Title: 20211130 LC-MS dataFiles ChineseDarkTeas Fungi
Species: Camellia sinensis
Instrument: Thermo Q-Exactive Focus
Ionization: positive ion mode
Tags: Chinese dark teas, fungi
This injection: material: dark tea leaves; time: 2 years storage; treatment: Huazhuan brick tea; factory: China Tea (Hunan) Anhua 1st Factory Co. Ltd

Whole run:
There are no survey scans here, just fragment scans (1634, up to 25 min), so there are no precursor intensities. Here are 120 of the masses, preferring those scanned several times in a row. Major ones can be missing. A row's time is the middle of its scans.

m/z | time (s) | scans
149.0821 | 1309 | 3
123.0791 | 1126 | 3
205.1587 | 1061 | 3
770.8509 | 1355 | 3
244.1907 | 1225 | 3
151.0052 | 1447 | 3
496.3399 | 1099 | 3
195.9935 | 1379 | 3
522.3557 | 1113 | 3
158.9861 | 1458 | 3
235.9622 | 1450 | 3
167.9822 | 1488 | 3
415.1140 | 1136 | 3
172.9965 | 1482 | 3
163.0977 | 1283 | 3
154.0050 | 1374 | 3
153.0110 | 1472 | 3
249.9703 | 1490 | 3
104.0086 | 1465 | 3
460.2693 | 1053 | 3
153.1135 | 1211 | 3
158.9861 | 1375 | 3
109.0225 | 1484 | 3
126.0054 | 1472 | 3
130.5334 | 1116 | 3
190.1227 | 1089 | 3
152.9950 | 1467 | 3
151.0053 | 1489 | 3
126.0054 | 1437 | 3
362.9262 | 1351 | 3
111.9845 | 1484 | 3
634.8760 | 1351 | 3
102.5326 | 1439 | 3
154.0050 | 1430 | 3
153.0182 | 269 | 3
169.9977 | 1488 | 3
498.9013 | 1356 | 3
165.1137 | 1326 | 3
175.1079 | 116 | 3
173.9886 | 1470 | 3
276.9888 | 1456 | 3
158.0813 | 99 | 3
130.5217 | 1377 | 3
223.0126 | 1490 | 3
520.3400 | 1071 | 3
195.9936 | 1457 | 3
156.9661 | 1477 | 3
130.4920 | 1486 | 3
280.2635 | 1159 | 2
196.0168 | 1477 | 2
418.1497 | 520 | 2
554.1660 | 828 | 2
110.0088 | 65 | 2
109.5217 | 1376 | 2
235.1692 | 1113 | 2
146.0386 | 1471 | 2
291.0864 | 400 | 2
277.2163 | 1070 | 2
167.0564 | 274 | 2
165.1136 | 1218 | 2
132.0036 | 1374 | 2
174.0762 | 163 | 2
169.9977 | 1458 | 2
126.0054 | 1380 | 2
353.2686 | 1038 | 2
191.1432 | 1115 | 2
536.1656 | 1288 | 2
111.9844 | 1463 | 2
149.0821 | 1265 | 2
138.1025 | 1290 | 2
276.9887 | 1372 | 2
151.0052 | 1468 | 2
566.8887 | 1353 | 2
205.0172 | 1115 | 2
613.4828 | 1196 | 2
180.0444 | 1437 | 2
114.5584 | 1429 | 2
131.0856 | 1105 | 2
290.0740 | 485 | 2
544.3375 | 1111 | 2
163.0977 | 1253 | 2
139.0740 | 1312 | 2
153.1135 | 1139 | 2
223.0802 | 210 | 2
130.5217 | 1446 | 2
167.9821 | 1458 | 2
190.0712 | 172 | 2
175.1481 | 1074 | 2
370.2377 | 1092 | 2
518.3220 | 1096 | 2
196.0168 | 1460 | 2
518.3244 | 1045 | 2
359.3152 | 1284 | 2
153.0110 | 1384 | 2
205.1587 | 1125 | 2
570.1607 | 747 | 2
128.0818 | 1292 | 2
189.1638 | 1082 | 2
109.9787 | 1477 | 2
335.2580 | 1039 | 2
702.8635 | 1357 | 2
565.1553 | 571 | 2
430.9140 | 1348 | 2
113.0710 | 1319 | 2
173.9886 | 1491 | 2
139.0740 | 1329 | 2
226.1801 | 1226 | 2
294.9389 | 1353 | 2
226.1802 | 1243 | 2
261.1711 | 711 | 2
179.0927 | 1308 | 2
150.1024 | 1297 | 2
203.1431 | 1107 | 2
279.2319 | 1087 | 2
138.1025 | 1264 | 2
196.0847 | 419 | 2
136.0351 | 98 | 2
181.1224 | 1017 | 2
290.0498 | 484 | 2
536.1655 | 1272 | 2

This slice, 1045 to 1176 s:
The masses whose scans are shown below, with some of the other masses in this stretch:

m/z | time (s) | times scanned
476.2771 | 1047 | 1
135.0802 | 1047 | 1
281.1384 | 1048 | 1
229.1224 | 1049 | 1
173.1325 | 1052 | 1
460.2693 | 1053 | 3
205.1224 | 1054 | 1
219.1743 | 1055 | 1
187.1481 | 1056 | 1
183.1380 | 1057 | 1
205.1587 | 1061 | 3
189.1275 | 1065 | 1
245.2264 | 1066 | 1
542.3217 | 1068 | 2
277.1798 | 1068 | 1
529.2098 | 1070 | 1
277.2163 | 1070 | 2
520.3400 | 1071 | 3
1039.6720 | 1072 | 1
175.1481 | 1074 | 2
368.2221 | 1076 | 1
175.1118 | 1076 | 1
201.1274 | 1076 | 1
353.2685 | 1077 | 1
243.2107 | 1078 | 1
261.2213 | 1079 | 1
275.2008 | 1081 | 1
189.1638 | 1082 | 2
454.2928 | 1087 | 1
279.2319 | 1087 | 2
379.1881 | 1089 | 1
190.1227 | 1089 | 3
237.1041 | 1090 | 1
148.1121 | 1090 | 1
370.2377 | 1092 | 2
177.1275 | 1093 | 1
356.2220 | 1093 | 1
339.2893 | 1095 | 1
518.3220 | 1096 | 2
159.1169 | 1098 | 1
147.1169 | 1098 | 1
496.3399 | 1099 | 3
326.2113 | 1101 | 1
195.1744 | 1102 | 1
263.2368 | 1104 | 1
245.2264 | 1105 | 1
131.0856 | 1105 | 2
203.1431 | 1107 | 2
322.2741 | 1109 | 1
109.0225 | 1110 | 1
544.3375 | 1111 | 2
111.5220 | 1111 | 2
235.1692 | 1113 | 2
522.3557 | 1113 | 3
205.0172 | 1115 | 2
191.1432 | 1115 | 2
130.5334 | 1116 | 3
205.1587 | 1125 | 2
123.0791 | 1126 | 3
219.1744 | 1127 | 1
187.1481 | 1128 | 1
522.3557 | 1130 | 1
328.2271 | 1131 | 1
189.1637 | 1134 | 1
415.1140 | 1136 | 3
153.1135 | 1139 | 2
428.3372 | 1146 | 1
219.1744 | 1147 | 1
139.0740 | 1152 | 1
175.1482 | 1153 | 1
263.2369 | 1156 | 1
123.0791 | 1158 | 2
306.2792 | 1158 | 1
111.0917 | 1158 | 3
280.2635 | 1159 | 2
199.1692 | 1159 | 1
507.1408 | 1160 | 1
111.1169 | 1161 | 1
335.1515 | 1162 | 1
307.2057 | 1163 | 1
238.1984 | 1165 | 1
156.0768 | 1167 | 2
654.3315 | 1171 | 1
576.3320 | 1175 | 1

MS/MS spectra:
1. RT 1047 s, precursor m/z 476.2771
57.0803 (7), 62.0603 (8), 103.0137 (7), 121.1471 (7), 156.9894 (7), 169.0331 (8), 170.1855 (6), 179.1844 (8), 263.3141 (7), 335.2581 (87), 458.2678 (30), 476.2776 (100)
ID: [M+H]+ of LPE 18:3, C23H42NO7P (rule-based lipid annotation). Double-bond position and branching are not determined.
Peaks:
  476.2776: C23H43NO7P+ precursor
  458.2678: C23H41NO6P+ (loss of H2O)
  335.2581: C21H35O3+
  156.9894: C2H6O6P+
  62.0603: C2H8NO+

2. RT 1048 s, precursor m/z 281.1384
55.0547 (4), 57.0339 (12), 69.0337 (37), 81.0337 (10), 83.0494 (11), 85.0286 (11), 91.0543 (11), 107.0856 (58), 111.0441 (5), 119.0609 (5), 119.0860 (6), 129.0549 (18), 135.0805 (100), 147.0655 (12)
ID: Ion formula C15H21O5+; adduct and structure open. Estimated probability 1.00.
Peaks:
  147.0655: C6H11O4+
  135.0805: C9H11O+
  129.0549: C6H9O3+
  119.0860: C9H11+
  111.0441: C6H7O2+
  107.0856: C8H11+
  91.0543: C7H7+
  85.0286: C4H5O2+
  83.0494: C5H7O+
  81.0337: C5H5O+
  69.0337: C4H5O+
  57.0339: C3H5O+
  55.0547: C4H7+
Candidates for C15H22O6 [M+H-H2O]+, with the chance of each:
  Cc1ccc(C2OC(CO)C(O)C(C(O)CO)O2)cc1C (0.27)
  Cc1ccc(C2OCC(O)C(C(O)C(O)CO)O2)cc1C (0.09)
  Cc1ccc(C2OCC(O)C(C(O)C(O)CO)O2)c(C)c1 (0.07)
  not listed (0.57)

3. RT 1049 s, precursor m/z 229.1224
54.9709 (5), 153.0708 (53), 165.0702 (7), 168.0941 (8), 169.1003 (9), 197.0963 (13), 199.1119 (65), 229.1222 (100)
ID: Ion formula C15H17O2+; adduct and structure open. Estimated probability 0.99.
Peaks:
  229.1222: C15H17O2+ precursor
  199.1119: C14H15O+ (loss of CH2O)
  197.0963: C14H13O+ (loss of CH4O)
  168.0941: C13H12+•
  165.0702: C13H9+
  153.0708: C12H9+ (loss of C3H8O2)
Candidates for C15H16O2 [M+H]+, with the chance of each:
  Lactarioline A, COCc1ccc2c(C)ccc(C(C)=O)cc1-2 (0.09)
  [4-[4-(methoxymethyl)phenyl]phenyl]methanol, COCc1ccc(-c2ccc(CO)cc2)cc1 (0.07)
  not listed (0.84)

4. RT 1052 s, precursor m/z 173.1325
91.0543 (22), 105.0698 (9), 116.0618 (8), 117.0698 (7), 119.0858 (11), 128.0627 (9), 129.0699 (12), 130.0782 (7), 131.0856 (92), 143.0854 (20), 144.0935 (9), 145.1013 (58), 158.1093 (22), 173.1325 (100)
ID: Ion formula C13H17+; adduct and structure open. Estimated probability 1.00.
Peaks:
  173.1325: C13H17+ precursor
  158.1093: C12H14+•
  145.1013: C11H13+ (loss of C2H4)
  144.0935: C11H12+•
  143.0854: C11H11+ (loss of C2H6)
  131.0856: C10H11+ (loss of C3H6)
  129.0699: C10H9+ (loss of C3H8)
  119.0858: C9H11+ (loss of C4H6)
  117.0698: C9H9+ (loss of C4H8)
  105.0698: C8H9+ (loss of C5H8)
  91.0543: C7H7+ (loss of C6H10)

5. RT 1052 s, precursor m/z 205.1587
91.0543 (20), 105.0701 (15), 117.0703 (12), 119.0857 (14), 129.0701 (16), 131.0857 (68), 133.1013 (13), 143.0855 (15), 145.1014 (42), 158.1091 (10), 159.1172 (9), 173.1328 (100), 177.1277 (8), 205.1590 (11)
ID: Ion formula C14H21O+; adduct and structure open. Estimated probability 1.00.
Peaks:
  205.1590: C14H21O+ precursor
  177.1277: C12H17O+ (loss of C2H4)
  173.1328: C13H17+ (loss of CH4O)
  159.1172: C12H15+ (loss of C2H6O)
  145.1014: C11H13+ (loss of C3H8O)
  143.0855: C11H11+
  133.1013: C10H13+ (loss of C4H8O)
  131.0857: C10H11+ (loss of C4H10O)
  119.0857: C9H11+ (loss of C5H10O)
  117.0703: C9H9+ (loss of C5H12O)
  105.0701: C8H9+
  91.0543: C7H7+

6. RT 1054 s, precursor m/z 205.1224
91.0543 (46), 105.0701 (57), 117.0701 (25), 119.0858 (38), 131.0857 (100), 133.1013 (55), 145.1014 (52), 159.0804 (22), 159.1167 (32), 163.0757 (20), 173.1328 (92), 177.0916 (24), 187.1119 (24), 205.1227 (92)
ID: Ion formula C13H17O2+; adduct and structure open. Estimated probability 1.00.
Peaks:
  205.1227: C13H17O2+ precursor
  187.1119: C13H15O+ (loss of H2O)
  177.0916: C11H13O2+ (loss of C2H4)
  163.0757: C10H11O2+ (loss of C3H6)
  159.1167: C12H15+ (loss of CH2O2)
  159.0804: C11H11O+ (loss of C2H6O)
  145.1014: C11H13+ (loss of C2H4O2)
  133.1013: C10H13+ (loss of C3H4O2)
  131.0857: C10H11+ (loss of C3H6O2)
  119.0858: C9H11+ (loss of C4H6O2)
  117.0701: C9H9+ (loss of C4H8O2)
  105.0701: C8H9+
  91.0543: C7H7+

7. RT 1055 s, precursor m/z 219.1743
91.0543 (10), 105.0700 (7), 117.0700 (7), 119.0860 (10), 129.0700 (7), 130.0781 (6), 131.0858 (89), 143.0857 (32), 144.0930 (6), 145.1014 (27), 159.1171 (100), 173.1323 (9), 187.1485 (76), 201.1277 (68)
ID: Ion formula C15H23O+; adduct and structure open. Estimated probability 1.00.
Peaks:
  187.1485: C14H19+ (loss of CH4O)
  173.1323: C13H17+ (loss of C2H6O)
  159.1171: C12H15+ (loss of C3H8O)
  145.1014: C11H13+ (loss of C4H10O)
  131.0858: C10H11+ (loss of C5H12O)
  119.0860: C9H11+
  117.0700: C9H9+
  105.0700: C8H9+
  91.0543: C7H7+

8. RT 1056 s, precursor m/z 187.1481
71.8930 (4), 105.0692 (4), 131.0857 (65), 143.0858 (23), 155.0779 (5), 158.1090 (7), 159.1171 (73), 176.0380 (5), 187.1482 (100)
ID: Ion formula C14H19+; adduct and structure open. Estimated probability 0.99.
Peaks:
  187.1482: C14H19+ precursor
  159.1171: C12H15+ (loss of C2H4)
  143.0858: C11H11+ (loss of C3H8)
  131.0857: C10H11+ (loss of C4H8)
  105.0692: C8H9+ (loss of C6H10)

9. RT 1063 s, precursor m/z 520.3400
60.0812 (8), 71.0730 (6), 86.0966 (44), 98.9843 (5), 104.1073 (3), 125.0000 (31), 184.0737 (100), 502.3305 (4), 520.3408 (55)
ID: Level 3: LPC 18:2 | C26H50NO7P | [M+H]+.
Peaks:
  520.3408: C26H51NO7P+ precursor
  502.3305: C26H49NO6P+ (loss of H2O)
  184.0737: C5H15NO4P+
  125.0000: C2H6O4P+
  98.9843: H4O4P+
  86.0966: C5H12N+
  60.0812: C3H10N+

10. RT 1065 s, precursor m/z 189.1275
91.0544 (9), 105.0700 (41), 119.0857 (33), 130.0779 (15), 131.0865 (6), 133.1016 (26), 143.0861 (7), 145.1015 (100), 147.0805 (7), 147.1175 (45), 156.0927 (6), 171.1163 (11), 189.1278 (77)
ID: Ion formula C13H17O+; adduct and structure open. Estimated probability 1.00.
Peaks:
  189.1278: C13H17O+ precursor
  171.1163: C13H15+ (loss of H2O)
  147.1175: C11H15+ (loss of C2H2O)
  147.0805: C10H11O+ (loss of C3H6)
  145.1015: C11H13+ (loss of C2H4O)
  143.0861: C11H11+ (loss of C2H6O)
  133.1016: C10H13+ (loss of C3H4O)
  131.0865: C10H11+ (loss of C3H6O)
  130.0779: C10H10+•
  119.0857: C9H11+ (loss of C4H6O)
  105.0700: C8H9+ (loss of C5H8O)
  91.0544: C7H7+ (loss of C6H10O)

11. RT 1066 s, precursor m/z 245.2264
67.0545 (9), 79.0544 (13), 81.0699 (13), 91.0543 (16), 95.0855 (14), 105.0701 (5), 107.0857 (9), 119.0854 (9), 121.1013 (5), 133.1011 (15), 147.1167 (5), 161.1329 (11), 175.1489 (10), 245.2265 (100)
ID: Ion formula C18H29+; adduct and structure open. Estimated probability 1.00.
Peaks:
  245.2265: C18H29+ precursor
  175.1489: C13H19+ (loss of C5H10)
  161.1329: C12H17+ (loss of C6H12)
  147.1167: C11H15+ (loss of C7H14)
  133.1011: C10H13+
  121.1013: C9H13+
  119.0854: C9H11+
  107.0857: C8H11+
  105.0701: C8H9+
  95.0855: C7H11+
  91.0543: C7H7+
  81.0699: C6H9+
  79.0544: C6H7+
  67.0545: C5H7+

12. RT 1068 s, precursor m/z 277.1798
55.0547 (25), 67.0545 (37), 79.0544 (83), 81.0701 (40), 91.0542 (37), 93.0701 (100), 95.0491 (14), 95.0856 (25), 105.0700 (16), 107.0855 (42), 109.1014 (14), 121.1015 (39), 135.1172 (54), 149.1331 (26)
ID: Ion formula C17H25O3+; adduct and structure open. Estimated probability 1.00.
Peaks:
  149.1331: C11H17+
  135.1172: C10H15+
  121.1015: C9H13+
  109.1014: C8H13+
  107.0855: C8H11+
  105.0700: C8H9+
  95.0856: C7H11+
  95.0491: C6H7O+
  93.0701: C7H9+
  91.0542: C7H7+
  81.0701: C6H9+
  79.0544: C6H7+
  67.0545: C5H7+
  55.0547: C4H7+

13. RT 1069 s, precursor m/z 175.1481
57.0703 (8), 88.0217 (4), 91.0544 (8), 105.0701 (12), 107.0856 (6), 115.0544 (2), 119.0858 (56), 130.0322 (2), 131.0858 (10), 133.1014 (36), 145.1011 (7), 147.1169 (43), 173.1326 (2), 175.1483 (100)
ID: Ion formula C13H19+; adduct and structure open. Estimated probability 1.00.
Peaks:
  175.1483: C13H19+ precursor
  147.1169: C11H15+ (loss of C2H4)
  145.1011: C11H13+ (loss of C2H6)
  133.1014: C10H13+ (loss of C3H6)
  131.0858: C10H11+ (loss of C3H8)
  119.0858: C9H11+ (loss of C4H8)
  107.0856: C8H11+ (loss of C5H8)
  105.0701: C8H9+ (loss of C5H10)
  91.0544: C7H7+ (loss of C6H12)
  57.0703: C4H9+

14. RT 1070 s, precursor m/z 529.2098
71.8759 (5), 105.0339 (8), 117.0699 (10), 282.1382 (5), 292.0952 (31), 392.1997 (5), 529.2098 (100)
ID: [M+Na]+ of C32H30N2O4: Asperphenamate, O=C(NC(COC(=O)C(Cc1ccccc1)NC(=O)c1ccccc1)Cc1ccccc1)c1ccccc1. Estimated probability 0.97.
Peaks:
  529.2098: C32H30N2NaO4+ precursor
  392.1997: C26H27NNaO+
  292.0952: C16H15NNaO3+
  117.0699: C9H9+
  105.0339: C7H5O+ benzoyl
Candidates for C32H30N2O4 [M+Na]+, with the chance of each:
  Asperphenamate, O=C(NC(COC(=O)C(Cc1ccccc1)NC(=O)c1ccccc1)Cc1ccccc1)c1ccccc1 (0.97)
  not listed (0.03)

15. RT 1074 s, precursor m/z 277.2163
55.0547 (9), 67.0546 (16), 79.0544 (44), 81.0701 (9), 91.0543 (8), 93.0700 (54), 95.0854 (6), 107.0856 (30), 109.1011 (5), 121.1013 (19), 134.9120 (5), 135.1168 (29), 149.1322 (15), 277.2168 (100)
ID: Ion formula C18H29O2+; adduct and structure open. Estimated probability 1.00.
Peaks:
  277.2168: C18H29O2+ precursor
  149.1322: C11H17+
  135.1168: C10H15+
  121.1013: C9H13+
  109.1011: C8H13+
  107.0856: C8H11+
  95.0854: C7H11+
  93.0700: C7H9+
  91.0543: C7H7+
  81.0701: C6H9+
  79.0544: C6H7+
  67.0546: C5H7+
  55.0547: C4H7+

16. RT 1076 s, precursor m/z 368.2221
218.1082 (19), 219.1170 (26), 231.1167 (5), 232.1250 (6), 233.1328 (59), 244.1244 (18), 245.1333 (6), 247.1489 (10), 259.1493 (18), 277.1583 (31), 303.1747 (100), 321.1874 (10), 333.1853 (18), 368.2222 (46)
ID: Ion formula probably C23H30NO3+. Estimated probability 0.73.
Peaks:
  368.2222: C23H30NO3+ precursor
  333.1853: C23H25O2+ (loss of H2O + NH3)
  303.1747: C22H23O+
  277.1583: C20H21O+ (loss of C3H9NO2)
  259.1493: C20H19+
  247.1489: C19H19+
  233.1328: C18H17+
  219.1170: C17H15+

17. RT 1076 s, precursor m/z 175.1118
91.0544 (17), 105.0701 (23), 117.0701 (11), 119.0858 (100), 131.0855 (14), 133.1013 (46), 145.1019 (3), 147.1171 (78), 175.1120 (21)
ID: Ion formula C12H15O+; adduct and structure open. Estimated probability 1.00.
Peaks:
  175.1120: C12H15O+ precursor
  147.1171: C11H15+ (loss of CO)
  133.1013: C10H13+ (loss of C2H2O)
  131.0855: C10H11+ (loss of C2H4O)
  119.0858: C9H11+ (loss of C3H4O)
  117.0701: C9H9+ (loss of C3H6O)
  105.0701: C8H9+ (loss of C4H6O)
  91.0544: C7H7+ (loss of C5H8O)

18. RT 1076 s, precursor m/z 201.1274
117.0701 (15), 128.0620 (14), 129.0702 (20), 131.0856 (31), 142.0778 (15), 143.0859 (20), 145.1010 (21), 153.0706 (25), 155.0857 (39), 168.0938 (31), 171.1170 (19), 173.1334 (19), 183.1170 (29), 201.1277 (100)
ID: Ion formula C14H17O+; adduct and structure open. Estimated probability 0.98.
Peaks:
  201.1277: C14H17O+ precursor
  183.1170: C14H15+ (loss of H2O)
  173.1334: C13H17+ (loss of CO)
  171.1170: C13H15+ (loss of CH2O)
  168.0938: C13H12+•
  155.0857: C12H11+ (loss of C2H6O)
  153.0706: C12H9+
  145.1010: C11H13+ (loss of C3H4O)
  143.0859: C11H11+ (loss of C3H6O)
  142.0778: C11H10+•
  131.0856: C10H11+ (loss of C4H6O)
  129.0702: C10H9+ (loss of C4H8O)
  128.0620: C10H8+•
  117.0701: C9H9+ (loss of C5H8O)

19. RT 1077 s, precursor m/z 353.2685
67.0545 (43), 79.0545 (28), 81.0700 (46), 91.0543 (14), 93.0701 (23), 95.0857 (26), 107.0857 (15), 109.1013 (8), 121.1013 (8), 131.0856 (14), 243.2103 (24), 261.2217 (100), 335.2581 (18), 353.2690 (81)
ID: Ion formula C21H37O4+; adduct and structure open. Estimated probability 1.00.
Peaks:
  353.2690: C21H37O4+ precursor
  335.2581: C21H35O3+ (loss of H2O)
  261.2217: C18H29O+ (loss of C3H8O3)
  243.2103: C18H27+
  131.0856: C10H11+
  121.1013: C9H13+
  109.1013: C8H13+
  107.0857: C8H11+
  95.0857: C7H11+
  93.0701: C7H9+
  91.0543: C7H7+
  81.0700: C6H9+
  79.0545: C6H7+
  67.0545: C5H7+

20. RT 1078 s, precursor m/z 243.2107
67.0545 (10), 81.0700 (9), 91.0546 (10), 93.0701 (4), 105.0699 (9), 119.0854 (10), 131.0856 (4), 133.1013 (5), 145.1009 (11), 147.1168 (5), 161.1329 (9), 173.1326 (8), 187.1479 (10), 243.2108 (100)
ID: Ion formula C18H27+; adduct and structure open. Estimated probability 1.00.
Peaks:
  243.2108: C18H27+ precursor
  187.1479: C14H19+ (loss of C4H8)
  173.1326: C13H17+ (loss of C5H10)
  161.1329: C12H17+ (loss of C6H10)
  147.1168: C11H15+ (loss of C7H12)
  145.1009: C11H13+ (loss of C7H14)
  133.1013: C10H13+
  131.0856: C10H11+
  119.0854: C9H11+
  105.0699: C8H9+
  93.0701: C7H9+
  91.0546: C7H7+
  81.0700: C6H9+
  67.0545: C5H7+

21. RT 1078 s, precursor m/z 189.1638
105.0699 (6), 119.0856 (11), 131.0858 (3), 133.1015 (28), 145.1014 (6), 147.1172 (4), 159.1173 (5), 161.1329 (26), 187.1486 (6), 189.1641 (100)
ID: Ion formula C14H21+; adduct and structure open. Estimated probability 1.00.
Peaks:
  189.1641: C14H21+ precursor
  161.1329: C12H17+ (loss of C2H4)
  159.1173: C12H15+ (loss of C2H6)
  147.1172: C11H15+ (loss of C3H6)
  145.1014: C11H13+ (loss of C3H8)
  133.1015: C10H13+ (loss of C4H8)
  131.0858: C10H11+ (loss of C4H10)
  119.0856: C9H11+ (loss of C5H10)
  105.0699: C8H9+ (loss of C6H12)

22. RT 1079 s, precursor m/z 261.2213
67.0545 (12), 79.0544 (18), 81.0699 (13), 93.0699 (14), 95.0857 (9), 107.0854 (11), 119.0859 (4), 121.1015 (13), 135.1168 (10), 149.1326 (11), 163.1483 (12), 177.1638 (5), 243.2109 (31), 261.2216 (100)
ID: Ion formula C18H29O+; adduct and structure open. Estimated probability 1.00.
Peaks:
  261.2216: C18H29O+ precursor
  243.2109: C18H27+ (loss of H2O)
  177.1638: C13H21+ (loss of C5H8O)
  163.1483: C12H19+ (loss of C6H10O)
  149.1326: C11H17+
  135.1168: C10H15+
  121.1015: C9H13+
  119.0859: C9H11+
  107.0854: C8H11+
  95.0857: C7H11+
  93.0699: C7H9+
  81.0699: C6H9+
  79.0544: C6H7+
  67.0545: C5H7+

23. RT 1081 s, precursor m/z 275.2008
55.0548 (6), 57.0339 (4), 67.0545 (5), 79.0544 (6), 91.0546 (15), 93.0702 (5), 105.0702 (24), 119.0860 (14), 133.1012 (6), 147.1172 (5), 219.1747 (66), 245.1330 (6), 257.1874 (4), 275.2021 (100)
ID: Ion formula C18H27O2+; adduct and structure open. Estimated probability 0.99.
Peaks:
  275.2021: C18H27O2+ precursor
  219.1747: C15H23O+ (loss of C3H4O)
  147.1172: C11H15+
  133.1012: C10H13+
  119.0860: C9H11+
  105.0702: C8H9+
  93.0702: C7H9+
  91.0546: C7H7+
  79.0544: C6H7+
  67.0545: C5H7+
  57.0339: C3H5O+
  55.0548: C4H7+

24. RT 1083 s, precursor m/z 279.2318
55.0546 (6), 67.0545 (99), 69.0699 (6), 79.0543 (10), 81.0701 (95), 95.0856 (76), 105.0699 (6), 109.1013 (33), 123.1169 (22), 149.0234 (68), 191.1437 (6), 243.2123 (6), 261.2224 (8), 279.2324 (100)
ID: Ion formula C18H31O2+; adduct and structure open. Estimated probability 1.00.
Peaks:
  279.2324: C18H31O2+ precursor
  261.2224: C18H29O+ (loss of H2O)
  191.1437: C13H19O+ (loss of C5H12O)
  123.1169: C9H15+
  109.1013: C8H13+
  105.0699: C8H9+
  95.0856: C7H11+
  81.0701: C6H9+
  79.0543: C6H7+
  69.0699: C5H9+
  67.0545: C5H7+
  55.0546: C4H7+

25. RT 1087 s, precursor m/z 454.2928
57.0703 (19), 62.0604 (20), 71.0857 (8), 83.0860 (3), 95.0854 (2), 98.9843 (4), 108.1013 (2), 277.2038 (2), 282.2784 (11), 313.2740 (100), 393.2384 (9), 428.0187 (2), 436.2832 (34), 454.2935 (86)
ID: Level 3: LPE 16:0 | C21H44NO7P | [M+H]+.
Peaks:
  454.2935: C21H45NO7P+ precursor
  436.2832: C21H43NO6P+ (loss of H2O)
  313.2740: C19H37O3+
  71.0857: C5H11+
  62.0604: C2H8NO+
  57.0703: C4H9+

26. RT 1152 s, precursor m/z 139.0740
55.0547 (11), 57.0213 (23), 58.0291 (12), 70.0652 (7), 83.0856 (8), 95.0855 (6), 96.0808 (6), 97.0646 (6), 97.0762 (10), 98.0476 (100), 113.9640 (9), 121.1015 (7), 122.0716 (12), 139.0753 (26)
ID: Low-mass fragments fit 122.0716 C6H8N3+, 97.0762 C5H9N2+, 97.0646 C6H9O+, 95.0855 C7H11+, 83.0856 C6H11+, 70.0652 C4H8N+, 55.0547 C4H7+. Formula: undetermined. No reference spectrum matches.

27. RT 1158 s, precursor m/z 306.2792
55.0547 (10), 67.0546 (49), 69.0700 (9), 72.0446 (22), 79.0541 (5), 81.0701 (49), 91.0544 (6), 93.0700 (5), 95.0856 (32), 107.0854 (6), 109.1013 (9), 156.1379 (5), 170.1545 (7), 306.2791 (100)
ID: Tentatively the lipid FA 18:3 amide of ethylamine (C20H35NO, [M+H]+). Estimated probability 0.56.
Peaks:
  306.2791: C20H36NO+ precursor
  170.1545: C10H20NO+
  156.1379: C9H18NO+
  109.1013: C8H13+
  107.0854: C8H11+
  95.0856: C7H11+
  93.0700: C7H9+
  91.0544: C7H7+
  81.0701: C6H9+
  79.0541: C6H7+
  72.0446: C3H6NO+
  69.0700: C5H9+
  67.0546: C5H7+
  55.0547: C4H7+

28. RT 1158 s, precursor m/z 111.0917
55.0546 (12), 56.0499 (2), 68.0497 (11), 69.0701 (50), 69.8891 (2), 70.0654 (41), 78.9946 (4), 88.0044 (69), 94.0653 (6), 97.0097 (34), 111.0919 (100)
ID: Ion formula probably C6H11N2+. Estimated probability 0.59.
Peaks:
  111.0919: C6H11N2+ precursor
  94.0653: C6H8N+ (loss of NH3)
  70.0654: C4H8N+ (loss of C2H3N)
  69.0701: C5H9+ (loss of CH2N2)
  68.0497: C4H6N+ (loss of C2H5N)
  55.0546: C4H7+ (loss of C2H4N2)

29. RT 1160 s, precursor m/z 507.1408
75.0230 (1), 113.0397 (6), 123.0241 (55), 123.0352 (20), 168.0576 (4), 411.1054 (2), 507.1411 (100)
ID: C32H21F2O4+; most likely C32H20F2O4 as [M+H]+. No structure assigned. Estimated probability 0.80. Likely class: Benzene and substituted derivatives.
Peaks:
  507.1411: C32H21F2O4+ precursor
  123.0241: C7H4FO+
Candidates for C32H20F2O4 [M+H]+, with the chance of each:
  O=C(c1ccc(F)cc1)c1ccc(Oc2ccc(Oc3ccc(C(=O)c4ccc(F)cc4)cc3)cc2)cc1 (0.17)
  O=C(c1ccc(F)cc1)c1ccc(Oc2cccc(Oc3ccc(C(=O)c4ccc(F)cc4)cc3)c2)cc1 (in silico) (0.10)
  not listed (0.73)

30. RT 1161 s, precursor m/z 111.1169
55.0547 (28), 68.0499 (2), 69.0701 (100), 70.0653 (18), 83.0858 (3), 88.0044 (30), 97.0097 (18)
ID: Precursor loses C3H6 to 69.0701, C4H8 to 55.0547. Low-mass fragments fit 69.0701 C5H9+, 55.0547 C4H7+. Formula: undetermined. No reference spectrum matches.

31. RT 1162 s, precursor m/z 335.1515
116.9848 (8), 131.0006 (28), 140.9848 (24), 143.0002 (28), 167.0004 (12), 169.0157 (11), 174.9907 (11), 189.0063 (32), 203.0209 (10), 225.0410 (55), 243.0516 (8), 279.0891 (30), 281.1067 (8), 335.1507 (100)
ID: Likely nickel adduct ion: NiC18H29O2+. Estimated probability 0.52.

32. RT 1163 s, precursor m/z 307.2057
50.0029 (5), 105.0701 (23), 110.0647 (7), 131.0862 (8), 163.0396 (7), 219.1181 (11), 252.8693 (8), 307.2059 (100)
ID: Ion formula C22H27O+; adduct and structure open. This scan alone may not settle the call. Estimated probability 0.96.
Peaks:
  307.2059: C22H27O+ precursor
  219.1181: C17H15+ (loss of C5H12O)
  131.0862: C10H11+
  105.0701: C8H9+

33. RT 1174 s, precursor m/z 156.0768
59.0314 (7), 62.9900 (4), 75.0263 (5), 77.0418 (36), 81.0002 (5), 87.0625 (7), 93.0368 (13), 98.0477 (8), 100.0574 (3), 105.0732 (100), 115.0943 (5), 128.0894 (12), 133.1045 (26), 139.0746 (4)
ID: Ion formula probably C6H10N3O2+. This scan alone may not settle the call. Much of the strong signal is not assigned to this ion.

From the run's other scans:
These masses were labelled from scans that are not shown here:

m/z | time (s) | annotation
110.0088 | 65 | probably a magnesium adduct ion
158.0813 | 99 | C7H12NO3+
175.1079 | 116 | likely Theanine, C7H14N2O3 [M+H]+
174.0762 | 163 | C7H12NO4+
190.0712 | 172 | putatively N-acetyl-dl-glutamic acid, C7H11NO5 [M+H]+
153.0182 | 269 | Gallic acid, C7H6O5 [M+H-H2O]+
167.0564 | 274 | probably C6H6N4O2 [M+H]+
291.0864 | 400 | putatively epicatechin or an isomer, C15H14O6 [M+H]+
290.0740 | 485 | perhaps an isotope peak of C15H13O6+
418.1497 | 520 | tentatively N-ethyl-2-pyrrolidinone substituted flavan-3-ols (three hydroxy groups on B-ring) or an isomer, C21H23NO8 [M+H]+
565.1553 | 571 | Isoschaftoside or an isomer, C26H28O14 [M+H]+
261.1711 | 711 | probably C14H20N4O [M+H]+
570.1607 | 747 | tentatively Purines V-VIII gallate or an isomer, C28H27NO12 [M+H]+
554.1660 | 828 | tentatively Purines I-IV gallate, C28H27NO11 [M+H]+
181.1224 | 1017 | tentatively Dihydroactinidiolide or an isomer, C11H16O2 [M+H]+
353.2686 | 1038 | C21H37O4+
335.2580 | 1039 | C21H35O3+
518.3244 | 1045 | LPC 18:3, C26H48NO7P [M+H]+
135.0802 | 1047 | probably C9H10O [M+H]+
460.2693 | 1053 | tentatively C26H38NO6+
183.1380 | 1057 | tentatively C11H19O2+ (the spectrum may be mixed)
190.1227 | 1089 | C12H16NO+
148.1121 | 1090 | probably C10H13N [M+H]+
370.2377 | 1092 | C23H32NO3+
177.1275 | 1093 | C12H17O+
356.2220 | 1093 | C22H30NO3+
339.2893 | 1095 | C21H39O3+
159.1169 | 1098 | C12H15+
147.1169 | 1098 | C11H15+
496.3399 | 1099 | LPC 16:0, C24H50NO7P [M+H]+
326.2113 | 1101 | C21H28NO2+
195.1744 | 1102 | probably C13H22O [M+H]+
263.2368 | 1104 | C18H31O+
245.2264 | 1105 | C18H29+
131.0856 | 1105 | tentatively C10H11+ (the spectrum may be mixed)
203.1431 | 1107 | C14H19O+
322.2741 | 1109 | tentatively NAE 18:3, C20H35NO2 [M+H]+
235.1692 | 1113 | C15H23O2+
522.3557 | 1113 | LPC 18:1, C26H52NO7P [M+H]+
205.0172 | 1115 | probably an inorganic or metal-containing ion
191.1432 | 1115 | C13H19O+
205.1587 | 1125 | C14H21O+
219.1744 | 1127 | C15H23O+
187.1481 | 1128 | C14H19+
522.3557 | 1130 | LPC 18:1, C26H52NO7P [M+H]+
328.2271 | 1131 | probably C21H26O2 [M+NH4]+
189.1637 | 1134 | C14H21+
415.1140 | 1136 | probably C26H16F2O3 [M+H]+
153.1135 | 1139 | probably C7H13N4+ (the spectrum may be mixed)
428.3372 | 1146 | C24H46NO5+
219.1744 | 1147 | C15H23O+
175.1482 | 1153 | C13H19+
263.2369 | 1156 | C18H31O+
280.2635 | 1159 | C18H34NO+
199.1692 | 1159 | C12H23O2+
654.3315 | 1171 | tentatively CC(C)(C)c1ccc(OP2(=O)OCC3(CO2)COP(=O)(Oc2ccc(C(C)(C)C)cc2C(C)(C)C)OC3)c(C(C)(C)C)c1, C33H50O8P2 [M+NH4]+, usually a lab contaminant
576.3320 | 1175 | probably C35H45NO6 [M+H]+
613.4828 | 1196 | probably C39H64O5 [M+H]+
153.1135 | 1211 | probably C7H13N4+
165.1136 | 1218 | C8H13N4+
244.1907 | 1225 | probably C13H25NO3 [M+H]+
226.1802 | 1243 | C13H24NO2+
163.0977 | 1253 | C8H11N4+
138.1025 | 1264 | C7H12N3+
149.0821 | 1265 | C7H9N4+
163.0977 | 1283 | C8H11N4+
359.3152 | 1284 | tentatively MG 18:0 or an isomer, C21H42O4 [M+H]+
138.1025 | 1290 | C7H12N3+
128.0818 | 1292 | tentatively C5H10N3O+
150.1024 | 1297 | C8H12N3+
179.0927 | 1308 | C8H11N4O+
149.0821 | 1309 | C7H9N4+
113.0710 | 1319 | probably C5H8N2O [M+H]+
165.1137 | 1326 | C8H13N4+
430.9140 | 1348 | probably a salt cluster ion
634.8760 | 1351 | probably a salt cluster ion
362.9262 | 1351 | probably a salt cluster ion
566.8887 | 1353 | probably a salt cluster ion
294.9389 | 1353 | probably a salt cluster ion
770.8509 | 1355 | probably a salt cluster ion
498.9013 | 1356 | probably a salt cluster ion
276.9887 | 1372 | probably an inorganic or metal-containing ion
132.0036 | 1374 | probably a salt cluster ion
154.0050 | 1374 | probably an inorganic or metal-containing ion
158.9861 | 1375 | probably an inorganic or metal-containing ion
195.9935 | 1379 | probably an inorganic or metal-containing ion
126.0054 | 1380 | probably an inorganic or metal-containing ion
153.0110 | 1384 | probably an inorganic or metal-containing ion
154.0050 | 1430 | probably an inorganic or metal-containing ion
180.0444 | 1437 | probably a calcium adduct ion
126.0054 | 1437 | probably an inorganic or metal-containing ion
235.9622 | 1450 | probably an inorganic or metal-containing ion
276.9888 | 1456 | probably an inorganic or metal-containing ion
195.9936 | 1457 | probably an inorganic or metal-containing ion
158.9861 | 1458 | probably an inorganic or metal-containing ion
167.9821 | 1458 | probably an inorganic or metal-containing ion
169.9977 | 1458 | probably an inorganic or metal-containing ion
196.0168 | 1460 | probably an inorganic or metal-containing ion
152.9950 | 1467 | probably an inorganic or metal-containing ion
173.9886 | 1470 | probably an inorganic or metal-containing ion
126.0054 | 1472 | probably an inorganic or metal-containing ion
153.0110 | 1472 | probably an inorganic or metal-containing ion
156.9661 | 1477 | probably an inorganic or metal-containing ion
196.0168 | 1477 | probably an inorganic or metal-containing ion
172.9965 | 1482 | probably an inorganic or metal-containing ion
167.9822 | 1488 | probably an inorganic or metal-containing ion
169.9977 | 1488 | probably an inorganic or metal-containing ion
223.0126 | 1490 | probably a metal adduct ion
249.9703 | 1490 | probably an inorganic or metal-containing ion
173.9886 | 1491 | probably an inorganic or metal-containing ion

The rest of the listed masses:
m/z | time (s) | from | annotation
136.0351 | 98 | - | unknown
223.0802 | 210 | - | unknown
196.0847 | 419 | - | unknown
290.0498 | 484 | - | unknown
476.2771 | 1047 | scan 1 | LPE 18:3, C23H42NO7P [M+H]+
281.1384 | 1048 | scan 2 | C15H21O5+
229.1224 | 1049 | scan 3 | C15H17O2+
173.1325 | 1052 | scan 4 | C13H17+
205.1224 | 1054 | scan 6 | C13H17O2+
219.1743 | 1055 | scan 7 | C15H23O+
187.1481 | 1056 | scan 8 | C14H19+
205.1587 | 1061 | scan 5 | C14H21O+
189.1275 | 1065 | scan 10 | C13H17O+
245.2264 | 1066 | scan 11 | C18H29+
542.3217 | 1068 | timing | probably [M+Na]+ of the molecule that gives 520.3400 (LPC 18:2)
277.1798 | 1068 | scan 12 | C17H25O3+
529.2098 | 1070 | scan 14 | Asperphenamate, C32H30N2O4 [M+Na]+
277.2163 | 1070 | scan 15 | C18H29O2+
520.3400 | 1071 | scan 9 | LPC 18:2, C26H50NO7P [M+H]+
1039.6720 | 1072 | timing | probably [2M+H]+ of the molecule that gives 520.3400 (LPC 18:2)
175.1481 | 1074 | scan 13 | C13H19+
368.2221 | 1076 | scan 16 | tentatively C23H30NO3+
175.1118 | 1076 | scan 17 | C12H15O+
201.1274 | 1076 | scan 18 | C14H17O+
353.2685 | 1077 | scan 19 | C21H37O4+
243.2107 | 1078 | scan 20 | C18H27+
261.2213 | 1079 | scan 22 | C18H29O+
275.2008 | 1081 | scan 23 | C18H27O2+
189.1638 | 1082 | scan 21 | C14H21+
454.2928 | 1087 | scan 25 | LPE 16:0, C21H44NO7P [M+H]+
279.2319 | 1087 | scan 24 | C18H31O2+
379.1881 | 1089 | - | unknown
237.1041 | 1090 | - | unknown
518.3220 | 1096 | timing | probably [M+Na]+ of the molecule that gives 496.3399 (LPC 16:0)
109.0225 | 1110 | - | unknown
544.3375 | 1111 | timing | probably [M+Na]+ of the molecule that gives 522.3557 (LPC 18:1)
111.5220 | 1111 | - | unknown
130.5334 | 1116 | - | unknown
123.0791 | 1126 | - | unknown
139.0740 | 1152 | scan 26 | unknown
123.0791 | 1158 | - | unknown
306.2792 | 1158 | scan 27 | tentatively FA 18:3 amide of ethylamine, C20H35NO [M+H]+
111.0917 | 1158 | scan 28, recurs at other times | tentatively C6H11N2+ (perhaps background, or a peak's tail)
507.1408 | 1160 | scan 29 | probably C32H20F2O4 [M+H]+
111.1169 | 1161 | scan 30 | unknown
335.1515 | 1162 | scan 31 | probably a nickel adduct ion
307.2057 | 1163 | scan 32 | probably C22H27O+
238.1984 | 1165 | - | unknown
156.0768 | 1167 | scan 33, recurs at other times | tentatively C6H10N3O2+ (the spectrum may be mixed) (perhaps background, or a peak's tail)
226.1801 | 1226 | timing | probably [M+H-H2O]+ of the molecule that gives 244.1907 (C13H25NO3)
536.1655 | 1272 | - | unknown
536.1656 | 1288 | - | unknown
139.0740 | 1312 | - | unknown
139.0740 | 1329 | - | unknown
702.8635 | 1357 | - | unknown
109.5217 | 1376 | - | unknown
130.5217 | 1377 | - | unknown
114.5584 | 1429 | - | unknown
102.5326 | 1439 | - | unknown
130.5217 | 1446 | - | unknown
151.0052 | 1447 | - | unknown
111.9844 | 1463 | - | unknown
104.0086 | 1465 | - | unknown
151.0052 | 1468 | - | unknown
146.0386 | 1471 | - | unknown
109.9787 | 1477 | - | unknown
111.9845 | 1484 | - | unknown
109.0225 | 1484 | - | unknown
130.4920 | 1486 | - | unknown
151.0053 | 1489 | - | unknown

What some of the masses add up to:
- At 1071 s, 3 masses probably come from one molecule, LPC 18:2 (C26H50NO7P): 520.3400 [M+H]+, 542.3217 [M+Na]+ and 1039.6720 [2M+H]+.
- At 1099 s, 2 masses probably come from one molecule, LPC 16:0 (C24H50NO7P): 496.3399 [M+H]+ and 518.3220 [M+Na]+.
- At 1113 s, 2 masses probably come from one molecule, LPC 18:1 (C26H52NO7P): 522.3557 [M+H]+ and 544.3375 [M+Na]+.
- At 1225 s, 2 masses probably come from one molecule, C13H25NO3: 244.1907 [M+H]+ and 226.1801 [M+H-H2O]+.